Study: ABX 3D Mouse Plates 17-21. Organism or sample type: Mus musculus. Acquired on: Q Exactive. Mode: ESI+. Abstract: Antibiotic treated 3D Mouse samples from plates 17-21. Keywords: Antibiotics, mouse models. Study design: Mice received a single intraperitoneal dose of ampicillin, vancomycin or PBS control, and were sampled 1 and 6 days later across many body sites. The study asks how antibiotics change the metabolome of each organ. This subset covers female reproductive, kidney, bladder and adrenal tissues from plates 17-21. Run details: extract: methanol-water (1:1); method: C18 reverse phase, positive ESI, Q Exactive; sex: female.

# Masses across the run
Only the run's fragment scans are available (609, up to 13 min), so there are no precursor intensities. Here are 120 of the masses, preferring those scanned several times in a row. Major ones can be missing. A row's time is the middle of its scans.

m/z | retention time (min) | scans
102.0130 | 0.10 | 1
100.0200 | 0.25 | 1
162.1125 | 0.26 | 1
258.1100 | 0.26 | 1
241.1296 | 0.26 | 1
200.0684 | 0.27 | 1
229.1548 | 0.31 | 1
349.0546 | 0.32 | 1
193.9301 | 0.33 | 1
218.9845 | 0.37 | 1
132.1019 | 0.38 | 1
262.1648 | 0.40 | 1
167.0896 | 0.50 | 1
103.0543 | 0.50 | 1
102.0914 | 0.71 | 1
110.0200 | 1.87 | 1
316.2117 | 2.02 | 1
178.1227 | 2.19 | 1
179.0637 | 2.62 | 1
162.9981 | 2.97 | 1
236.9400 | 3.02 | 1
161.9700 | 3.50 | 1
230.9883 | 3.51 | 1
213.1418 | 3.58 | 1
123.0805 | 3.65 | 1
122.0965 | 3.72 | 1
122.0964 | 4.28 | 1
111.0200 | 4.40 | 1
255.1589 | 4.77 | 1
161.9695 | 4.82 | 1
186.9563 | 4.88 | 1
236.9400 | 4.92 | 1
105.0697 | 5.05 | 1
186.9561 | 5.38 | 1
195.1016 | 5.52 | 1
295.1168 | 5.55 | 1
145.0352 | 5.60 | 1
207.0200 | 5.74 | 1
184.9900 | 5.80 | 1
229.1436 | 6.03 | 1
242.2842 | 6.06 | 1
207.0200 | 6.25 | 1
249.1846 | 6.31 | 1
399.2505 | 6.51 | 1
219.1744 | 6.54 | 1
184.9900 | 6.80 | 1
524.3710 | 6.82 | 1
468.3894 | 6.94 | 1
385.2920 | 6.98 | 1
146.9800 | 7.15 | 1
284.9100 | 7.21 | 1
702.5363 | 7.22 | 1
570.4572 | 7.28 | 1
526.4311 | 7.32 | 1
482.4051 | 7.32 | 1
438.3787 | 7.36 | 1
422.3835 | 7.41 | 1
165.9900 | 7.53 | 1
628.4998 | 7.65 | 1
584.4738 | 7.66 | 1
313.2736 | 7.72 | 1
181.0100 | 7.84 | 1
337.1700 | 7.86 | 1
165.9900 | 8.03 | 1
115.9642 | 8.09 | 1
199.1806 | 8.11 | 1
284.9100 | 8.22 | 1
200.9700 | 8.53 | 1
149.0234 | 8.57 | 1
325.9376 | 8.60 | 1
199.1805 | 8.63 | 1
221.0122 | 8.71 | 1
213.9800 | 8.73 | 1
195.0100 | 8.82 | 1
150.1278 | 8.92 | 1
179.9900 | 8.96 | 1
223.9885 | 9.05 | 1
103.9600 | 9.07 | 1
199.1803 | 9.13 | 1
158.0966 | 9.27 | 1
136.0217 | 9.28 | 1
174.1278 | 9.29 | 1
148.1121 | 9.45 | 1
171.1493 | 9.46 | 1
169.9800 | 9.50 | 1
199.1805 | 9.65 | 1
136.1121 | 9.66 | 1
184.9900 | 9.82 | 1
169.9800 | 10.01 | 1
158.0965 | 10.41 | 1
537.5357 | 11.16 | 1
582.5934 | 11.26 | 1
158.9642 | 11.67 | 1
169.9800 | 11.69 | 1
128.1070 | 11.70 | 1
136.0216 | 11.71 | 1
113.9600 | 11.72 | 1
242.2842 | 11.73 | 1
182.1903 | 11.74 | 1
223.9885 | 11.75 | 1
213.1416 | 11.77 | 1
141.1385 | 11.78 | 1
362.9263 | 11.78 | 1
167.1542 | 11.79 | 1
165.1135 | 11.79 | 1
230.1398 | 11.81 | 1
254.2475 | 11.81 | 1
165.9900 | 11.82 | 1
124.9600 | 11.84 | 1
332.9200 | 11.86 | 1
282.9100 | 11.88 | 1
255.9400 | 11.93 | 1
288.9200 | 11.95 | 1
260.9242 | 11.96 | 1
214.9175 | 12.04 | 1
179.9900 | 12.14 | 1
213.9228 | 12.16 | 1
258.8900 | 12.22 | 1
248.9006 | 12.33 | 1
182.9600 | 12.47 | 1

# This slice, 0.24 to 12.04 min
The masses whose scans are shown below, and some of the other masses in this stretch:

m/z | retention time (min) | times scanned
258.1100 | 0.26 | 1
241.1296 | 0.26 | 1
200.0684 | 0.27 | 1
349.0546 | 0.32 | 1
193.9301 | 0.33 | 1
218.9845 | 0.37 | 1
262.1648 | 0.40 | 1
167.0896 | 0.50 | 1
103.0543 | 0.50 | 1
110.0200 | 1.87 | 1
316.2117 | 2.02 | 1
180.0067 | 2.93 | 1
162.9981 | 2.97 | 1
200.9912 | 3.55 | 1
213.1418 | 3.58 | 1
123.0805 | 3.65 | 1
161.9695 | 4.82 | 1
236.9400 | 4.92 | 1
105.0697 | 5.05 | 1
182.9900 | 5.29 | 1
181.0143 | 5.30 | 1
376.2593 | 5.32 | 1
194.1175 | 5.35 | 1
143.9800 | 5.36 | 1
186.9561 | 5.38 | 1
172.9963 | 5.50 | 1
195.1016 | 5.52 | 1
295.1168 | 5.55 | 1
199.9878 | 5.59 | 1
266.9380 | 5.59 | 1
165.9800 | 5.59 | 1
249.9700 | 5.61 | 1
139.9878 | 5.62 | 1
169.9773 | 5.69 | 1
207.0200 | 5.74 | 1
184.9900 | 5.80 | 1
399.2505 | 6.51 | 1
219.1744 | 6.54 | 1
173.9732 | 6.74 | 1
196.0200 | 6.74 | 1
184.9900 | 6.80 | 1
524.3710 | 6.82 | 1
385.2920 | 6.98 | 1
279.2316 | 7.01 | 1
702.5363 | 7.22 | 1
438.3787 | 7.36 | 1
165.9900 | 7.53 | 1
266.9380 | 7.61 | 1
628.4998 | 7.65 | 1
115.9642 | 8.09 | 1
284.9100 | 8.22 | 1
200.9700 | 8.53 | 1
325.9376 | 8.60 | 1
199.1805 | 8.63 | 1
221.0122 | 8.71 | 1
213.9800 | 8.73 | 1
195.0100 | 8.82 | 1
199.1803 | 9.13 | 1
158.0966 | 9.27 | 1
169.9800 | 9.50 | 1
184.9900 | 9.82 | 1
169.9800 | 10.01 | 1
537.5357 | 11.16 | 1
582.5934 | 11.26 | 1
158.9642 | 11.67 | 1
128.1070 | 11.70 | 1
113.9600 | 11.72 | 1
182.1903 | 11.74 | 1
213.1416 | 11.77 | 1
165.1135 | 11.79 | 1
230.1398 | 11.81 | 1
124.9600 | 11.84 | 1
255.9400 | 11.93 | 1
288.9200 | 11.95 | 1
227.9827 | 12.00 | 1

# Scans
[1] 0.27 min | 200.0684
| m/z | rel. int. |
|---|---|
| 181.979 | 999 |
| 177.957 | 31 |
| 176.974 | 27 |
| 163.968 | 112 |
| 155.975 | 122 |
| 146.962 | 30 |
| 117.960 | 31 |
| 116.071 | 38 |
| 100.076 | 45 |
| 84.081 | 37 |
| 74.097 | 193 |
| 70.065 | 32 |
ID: Best ion formula, uncertain: C7H15KNO3+. Another ion of the same compound would help confirm this.

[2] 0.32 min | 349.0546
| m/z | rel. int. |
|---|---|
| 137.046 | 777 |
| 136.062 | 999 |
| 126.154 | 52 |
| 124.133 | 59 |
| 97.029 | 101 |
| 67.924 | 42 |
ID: Composition C10H14N4O8P+; not identified further. Another ion of the same compound would help confirm this.

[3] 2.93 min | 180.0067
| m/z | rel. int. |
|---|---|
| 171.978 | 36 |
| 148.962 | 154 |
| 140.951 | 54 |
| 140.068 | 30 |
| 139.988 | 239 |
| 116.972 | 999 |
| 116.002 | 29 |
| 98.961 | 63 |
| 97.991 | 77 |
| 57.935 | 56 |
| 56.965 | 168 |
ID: Likely inorganic or metal-containing ion. Confidence 0.80.

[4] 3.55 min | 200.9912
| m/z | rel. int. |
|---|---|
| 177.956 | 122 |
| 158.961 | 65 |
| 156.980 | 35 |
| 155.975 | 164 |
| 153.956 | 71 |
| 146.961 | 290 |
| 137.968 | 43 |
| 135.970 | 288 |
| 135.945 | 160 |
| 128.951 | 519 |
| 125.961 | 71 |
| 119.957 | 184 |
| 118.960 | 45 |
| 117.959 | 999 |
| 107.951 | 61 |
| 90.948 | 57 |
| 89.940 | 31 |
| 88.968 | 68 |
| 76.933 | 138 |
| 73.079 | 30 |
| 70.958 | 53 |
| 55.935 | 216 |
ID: Likely inorganic or metal-containing ion. Confidence 0.80.

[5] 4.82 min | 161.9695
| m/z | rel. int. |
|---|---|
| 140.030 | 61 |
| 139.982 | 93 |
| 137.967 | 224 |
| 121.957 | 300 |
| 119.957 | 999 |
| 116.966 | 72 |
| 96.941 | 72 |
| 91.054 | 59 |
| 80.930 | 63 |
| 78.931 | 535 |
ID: Likely inorganic or metal-containing ion. Confidence 0.80.

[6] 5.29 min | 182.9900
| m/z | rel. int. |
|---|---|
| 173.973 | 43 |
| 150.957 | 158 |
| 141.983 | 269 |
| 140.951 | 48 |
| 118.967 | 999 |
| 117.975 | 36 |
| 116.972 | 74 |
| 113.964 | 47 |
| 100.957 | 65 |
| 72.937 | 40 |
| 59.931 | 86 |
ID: Likely inorganic or metal-containing ion. Confidence 0.80.

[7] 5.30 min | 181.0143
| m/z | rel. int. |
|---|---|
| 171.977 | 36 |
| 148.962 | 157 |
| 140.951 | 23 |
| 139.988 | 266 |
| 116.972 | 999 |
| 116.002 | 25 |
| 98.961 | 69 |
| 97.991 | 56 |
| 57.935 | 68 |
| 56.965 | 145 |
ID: Likely inorganic or metal-containing ion. Confidence 0.80.

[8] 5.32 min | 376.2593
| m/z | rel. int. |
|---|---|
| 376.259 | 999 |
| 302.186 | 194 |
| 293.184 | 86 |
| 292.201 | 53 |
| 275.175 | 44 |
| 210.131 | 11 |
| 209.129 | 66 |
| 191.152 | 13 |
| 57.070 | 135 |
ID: [M+H]+ of C21H33N3O3, probably CC(C)(C)C(=O)Nc1cc(NC(=O)C(C)(C)C)cc(NC(=O)C(C)(C)C)c1. Confidence 0.75. Likely class: Benzene and substituted derivatives.
Structure candidates for C21H33N3O3 [M+H]+, most likely first: CC(C)(C)C(=O)Nc1cc(NC(=O)C(C)(C)C)cc(NC(=O)C(C)(C)C)c1: 0.75 | something else: 0.25
Fragment ions: 57.070 = C4H9+ | 209.129 = C11H17N2O2+ (C10H17NO lost) | 275.175 = C16H23N2O2+ (C5H11NO lost) | 292.201 = C16H26N3O2+ (C5H8O lost) | 302.186 = C17H24N3O2+ (C4H10O lost) | 376.259 = C21H34N3O3+ precursor

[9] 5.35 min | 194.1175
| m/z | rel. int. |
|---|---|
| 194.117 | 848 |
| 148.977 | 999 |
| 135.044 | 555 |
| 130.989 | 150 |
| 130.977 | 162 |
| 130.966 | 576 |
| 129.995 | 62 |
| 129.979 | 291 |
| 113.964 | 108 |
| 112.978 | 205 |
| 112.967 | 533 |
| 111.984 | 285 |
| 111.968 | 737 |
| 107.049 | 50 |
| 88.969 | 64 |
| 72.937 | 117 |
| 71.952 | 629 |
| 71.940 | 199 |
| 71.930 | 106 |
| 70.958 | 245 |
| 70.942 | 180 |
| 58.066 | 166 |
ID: Composition C11H16NO2+; not identified further. Some main peaks are unassigned, so the spectrum may be mixed.

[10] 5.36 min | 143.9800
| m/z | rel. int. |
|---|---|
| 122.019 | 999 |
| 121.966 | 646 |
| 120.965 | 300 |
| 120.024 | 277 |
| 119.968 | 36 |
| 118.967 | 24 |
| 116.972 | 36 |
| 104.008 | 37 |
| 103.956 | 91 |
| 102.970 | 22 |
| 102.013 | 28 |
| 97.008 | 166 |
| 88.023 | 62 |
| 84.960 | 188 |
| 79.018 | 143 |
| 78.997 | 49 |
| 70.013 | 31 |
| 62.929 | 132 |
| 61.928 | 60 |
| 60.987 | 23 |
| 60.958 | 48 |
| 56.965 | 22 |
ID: Likely inorganic or metal-containing ion. Confidence 0.80.

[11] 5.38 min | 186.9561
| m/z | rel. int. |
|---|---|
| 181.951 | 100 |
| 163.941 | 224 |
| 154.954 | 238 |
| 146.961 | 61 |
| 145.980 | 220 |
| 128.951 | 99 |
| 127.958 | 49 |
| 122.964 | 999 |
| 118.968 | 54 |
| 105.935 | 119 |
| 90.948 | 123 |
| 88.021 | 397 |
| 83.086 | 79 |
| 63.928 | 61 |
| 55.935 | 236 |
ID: Likely inorganic or metal-containing ion. Confidence 0.80.

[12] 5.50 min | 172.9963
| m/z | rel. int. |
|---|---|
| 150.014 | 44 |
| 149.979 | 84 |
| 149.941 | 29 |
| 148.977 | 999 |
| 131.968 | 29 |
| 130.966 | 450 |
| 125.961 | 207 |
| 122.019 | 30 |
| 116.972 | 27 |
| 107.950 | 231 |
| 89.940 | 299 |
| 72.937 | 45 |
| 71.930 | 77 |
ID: Likely inorganic or metal-containing ion. Confidence 0.80.

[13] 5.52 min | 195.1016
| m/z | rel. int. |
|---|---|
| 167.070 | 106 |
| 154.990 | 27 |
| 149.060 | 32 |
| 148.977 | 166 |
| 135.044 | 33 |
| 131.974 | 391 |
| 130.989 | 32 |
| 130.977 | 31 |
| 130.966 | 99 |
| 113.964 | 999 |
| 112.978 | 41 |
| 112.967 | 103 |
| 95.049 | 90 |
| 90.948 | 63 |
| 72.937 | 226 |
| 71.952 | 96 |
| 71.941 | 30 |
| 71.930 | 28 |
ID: C11H15O3+; most likely C11H14O3 as [M+H]+. No structure assigned. Some main peaks are unassigned, so the spectrum may be mixed.

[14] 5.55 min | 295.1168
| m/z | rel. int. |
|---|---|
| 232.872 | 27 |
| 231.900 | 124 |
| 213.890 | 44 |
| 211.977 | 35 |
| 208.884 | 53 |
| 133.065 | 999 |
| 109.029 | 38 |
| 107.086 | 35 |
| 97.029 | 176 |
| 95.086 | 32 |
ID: Best ion formula, uncertain: C15H19O6+. Confidence 0.68.
Fragment ions: 97.029 = C5H5O2+ (C10H14O4 lost) | 133.065 = C9H9O+ (C6H10O5 lost)

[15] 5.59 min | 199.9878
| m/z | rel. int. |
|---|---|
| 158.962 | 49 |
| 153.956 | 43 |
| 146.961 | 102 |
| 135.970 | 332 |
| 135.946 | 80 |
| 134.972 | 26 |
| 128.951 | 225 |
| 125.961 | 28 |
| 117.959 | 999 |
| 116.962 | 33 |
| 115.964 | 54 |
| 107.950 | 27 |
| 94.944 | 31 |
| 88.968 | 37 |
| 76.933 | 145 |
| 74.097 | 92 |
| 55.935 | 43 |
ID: Likely inorganic or metal-containing ion. Confidence 0.80.

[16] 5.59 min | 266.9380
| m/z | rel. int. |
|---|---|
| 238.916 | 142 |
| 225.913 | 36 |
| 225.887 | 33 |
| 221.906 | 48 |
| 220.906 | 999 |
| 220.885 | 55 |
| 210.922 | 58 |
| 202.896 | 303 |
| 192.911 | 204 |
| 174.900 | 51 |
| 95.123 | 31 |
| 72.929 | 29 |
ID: Likely inorganic or metal-containing ion. Confidence 0.80.

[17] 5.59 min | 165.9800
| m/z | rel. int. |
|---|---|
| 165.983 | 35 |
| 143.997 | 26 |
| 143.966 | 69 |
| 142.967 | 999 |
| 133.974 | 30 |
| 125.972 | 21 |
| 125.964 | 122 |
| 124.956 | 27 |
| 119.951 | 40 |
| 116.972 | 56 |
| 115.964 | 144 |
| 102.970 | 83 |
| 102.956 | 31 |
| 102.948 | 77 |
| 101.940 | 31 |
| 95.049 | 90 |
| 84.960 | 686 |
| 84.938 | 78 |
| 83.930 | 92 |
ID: Likely inorganic or metal-containing ion. Confidence 0.80.

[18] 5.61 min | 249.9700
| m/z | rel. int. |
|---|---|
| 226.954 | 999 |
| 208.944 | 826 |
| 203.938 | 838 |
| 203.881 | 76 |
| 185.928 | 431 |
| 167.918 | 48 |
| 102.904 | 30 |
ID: Likely inorganic or metal-containing ion. Confidence 0.80.

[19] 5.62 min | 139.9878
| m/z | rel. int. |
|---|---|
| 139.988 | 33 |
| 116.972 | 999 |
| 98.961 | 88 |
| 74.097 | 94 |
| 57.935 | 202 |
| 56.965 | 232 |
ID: Likely inorganic or metal-containing ion. This scan alone may not settle the call. Confidence 0.78.

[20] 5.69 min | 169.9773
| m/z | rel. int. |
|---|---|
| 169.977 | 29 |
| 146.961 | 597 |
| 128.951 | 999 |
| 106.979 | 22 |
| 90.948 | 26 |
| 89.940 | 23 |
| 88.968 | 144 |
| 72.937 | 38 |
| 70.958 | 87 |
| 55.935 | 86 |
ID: Likely inorganic or metal-containing ion. Confidence 0.80.

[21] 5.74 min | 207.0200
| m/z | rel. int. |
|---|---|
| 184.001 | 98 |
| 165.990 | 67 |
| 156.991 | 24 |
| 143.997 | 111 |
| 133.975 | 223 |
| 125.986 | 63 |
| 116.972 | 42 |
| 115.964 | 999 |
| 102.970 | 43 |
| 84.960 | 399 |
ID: Likely inorganic or metal-containing ion. Confidence 0.80.

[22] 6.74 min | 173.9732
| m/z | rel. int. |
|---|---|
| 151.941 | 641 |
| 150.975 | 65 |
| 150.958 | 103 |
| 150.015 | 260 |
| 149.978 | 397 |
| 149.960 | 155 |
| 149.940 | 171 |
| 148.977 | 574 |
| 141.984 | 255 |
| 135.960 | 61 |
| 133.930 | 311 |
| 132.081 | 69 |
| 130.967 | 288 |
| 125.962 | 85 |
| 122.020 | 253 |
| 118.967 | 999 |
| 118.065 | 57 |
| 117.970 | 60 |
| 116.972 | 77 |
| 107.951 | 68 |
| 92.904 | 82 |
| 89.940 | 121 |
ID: Likely inorganic or metal-containing ion. Confidence 0.80.

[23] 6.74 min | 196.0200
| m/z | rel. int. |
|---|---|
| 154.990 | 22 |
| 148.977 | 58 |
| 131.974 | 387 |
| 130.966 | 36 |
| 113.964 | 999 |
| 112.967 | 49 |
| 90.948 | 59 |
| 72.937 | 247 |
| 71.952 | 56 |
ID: Likely inorganic or metal-containing ion. Confidence 0.80.

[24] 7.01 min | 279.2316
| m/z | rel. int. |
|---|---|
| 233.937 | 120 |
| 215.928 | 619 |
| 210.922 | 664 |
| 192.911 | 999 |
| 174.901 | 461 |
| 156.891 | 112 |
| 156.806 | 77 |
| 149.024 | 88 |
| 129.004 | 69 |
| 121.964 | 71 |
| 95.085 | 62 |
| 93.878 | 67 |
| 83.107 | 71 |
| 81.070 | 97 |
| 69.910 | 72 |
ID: Composition C18H31O2+; not identified further. This scan alone may not settle the call. Some main peaks are unassigned, so the spectrum may be mixed.

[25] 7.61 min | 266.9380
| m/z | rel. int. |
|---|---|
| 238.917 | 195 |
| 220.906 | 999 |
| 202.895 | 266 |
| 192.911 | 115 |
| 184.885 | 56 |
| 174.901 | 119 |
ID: Likely inorganic or metal-containing ion. Confidence 0.80.

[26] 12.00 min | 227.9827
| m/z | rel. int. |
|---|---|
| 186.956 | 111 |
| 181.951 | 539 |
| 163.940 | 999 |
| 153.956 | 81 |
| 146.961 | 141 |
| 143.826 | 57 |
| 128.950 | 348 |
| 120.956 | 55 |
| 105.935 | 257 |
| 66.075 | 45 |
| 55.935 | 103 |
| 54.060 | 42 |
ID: Likely inorganic or metal-containing ion. Confidence 0.80.

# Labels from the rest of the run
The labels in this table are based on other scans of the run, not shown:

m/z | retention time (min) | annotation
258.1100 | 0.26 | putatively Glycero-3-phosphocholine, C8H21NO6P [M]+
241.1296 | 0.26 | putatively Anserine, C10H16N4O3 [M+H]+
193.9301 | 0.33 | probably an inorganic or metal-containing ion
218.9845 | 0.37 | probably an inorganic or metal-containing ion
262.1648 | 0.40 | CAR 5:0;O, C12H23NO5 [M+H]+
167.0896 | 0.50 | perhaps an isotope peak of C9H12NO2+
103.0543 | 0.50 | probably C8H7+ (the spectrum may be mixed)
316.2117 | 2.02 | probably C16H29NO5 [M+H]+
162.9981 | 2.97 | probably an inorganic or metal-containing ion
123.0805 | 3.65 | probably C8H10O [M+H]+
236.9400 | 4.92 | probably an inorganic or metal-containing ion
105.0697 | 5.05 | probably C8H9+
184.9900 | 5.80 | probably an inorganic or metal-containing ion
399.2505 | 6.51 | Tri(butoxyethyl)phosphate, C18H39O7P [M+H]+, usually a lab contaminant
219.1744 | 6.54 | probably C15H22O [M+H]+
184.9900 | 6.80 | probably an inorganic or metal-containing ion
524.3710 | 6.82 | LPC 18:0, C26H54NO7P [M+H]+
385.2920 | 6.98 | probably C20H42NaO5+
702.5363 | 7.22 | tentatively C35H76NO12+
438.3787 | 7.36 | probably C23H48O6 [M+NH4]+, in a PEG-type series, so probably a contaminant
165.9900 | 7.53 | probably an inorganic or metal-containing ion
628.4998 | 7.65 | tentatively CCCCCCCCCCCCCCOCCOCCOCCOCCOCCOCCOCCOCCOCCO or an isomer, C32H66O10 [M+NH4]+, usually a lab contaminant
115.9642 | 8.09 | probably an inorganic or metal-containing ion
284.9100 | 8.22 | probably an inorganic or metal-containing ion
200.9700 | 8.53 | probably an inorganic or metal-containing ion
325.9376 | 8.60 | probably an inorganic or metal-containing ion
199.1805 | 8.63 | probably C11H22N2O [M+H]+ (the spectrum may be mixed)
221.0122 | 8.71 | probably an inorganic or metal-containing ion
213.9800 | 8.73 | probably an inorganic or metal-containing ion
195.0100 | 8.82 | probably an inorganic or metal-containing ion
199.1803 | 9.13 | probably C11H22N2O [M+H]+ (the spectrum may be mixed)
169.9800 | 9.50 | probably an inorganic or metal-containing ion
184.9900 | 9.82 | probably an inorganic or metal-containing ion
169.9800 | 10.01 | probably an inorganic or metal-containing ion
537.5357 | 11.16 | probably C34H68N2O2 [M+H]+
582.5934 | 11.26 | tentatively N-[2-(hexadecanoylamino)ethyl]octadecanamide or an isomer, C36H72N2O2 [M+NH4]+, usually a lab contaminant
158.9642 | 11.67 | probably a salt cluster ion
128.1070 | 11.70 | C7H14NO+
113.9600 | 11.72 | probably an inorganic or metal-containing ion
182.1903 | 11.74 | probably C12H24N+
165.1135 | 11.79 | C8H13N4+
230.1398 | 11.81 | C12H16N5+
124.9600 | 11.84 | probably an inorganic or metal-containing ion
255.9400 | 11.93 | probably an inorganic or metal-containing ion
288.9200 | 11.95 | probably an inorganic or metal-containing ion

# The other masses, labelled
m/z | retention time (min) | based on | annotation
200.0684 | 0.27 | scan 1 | tentatively C7H15KNO3+
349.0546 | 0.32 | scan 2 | probably C10H14N4O8P+
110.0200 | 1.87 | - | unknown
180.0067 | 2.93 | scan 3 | probably an inorganic or metal-containing ion
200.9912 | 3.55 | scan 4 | probably an inorganic or metal-containing ion
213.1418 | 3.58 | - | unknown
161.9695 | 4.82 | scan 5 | probably an inorganic or metal-containing ion
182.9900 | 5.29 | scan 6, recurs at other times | probably an inorganic or metal-containing ion (perhaps background, or a peak's tail)
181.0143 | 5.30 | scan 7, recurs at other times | probably an inorganic or metal-containing ion (perhaps background, or a peak's tail)
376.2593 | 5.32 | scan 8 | likely CC(C)(C)C(=O)Nc1cc(NC(=O)C(C)(C)C)cc(NC(=O)C(C)(C)C)c1, C21H33N3O3 [M+H]+, usually a lab contaminant
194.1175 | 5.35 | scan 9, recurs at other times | probably C11H16NO2+ (the spectrum may be mixed) (perhaps background, or a peak's tail)
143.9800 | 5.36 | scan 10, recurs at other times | probably an inorganic or metal-containing ion (perhaps background, or a peak's tail)
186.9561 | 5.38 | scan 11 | probably an inorganic or metal-containing ion
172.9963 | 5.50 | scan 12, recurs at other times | probably an inorganic or metal-containing ion (perhaps background, or a peak's tail)
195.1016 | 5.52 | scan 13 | probably C11H14O3 [M+H]+ (the spectrum may be mixed)
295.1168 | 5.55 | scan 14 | tentatively C15H19O6+
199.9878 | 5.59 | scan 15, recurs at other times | probably an inorganic or metal-containing ion (perhaps background, or a peak's tail)
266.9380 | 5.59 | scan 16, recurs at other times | probably an inorganic or metal-containing ion (perhaps background, or a peak's tail)
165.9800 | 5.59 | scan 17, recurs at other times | probably an inorganic or metal-containing ion (perhaps background, or a peak's tail)
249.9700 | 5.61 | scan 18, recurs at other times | probably an inorganic or metal-containing ion (perhaps background, or a peak's tail)
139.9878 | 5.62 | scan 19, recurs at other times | probably an inorganic or metal-containing ion (perhaps background, or a peak's tail)
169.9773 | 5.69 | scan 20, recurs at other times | probably an inorganic or metal-containing ion (perhaps background, or a peak's tail)
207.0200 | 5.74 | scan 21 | probably an inorganic or metal-containing ion
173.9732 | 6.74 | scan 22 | probably an inorganic or metal-containing ion
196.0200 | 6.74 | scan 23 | probably an inorganic or metal-containing ion
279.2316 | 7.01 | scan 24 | probably C18H31O2+ (the spectrum may be mixed)
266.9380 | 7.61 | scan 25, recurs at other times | probably an inorganic or metal-containing ion (perhaps background, or a peak's tail)
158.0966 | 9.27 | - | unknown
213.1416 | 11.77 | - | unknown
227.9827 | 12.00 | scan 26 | probably an inorganic or metal-containing ion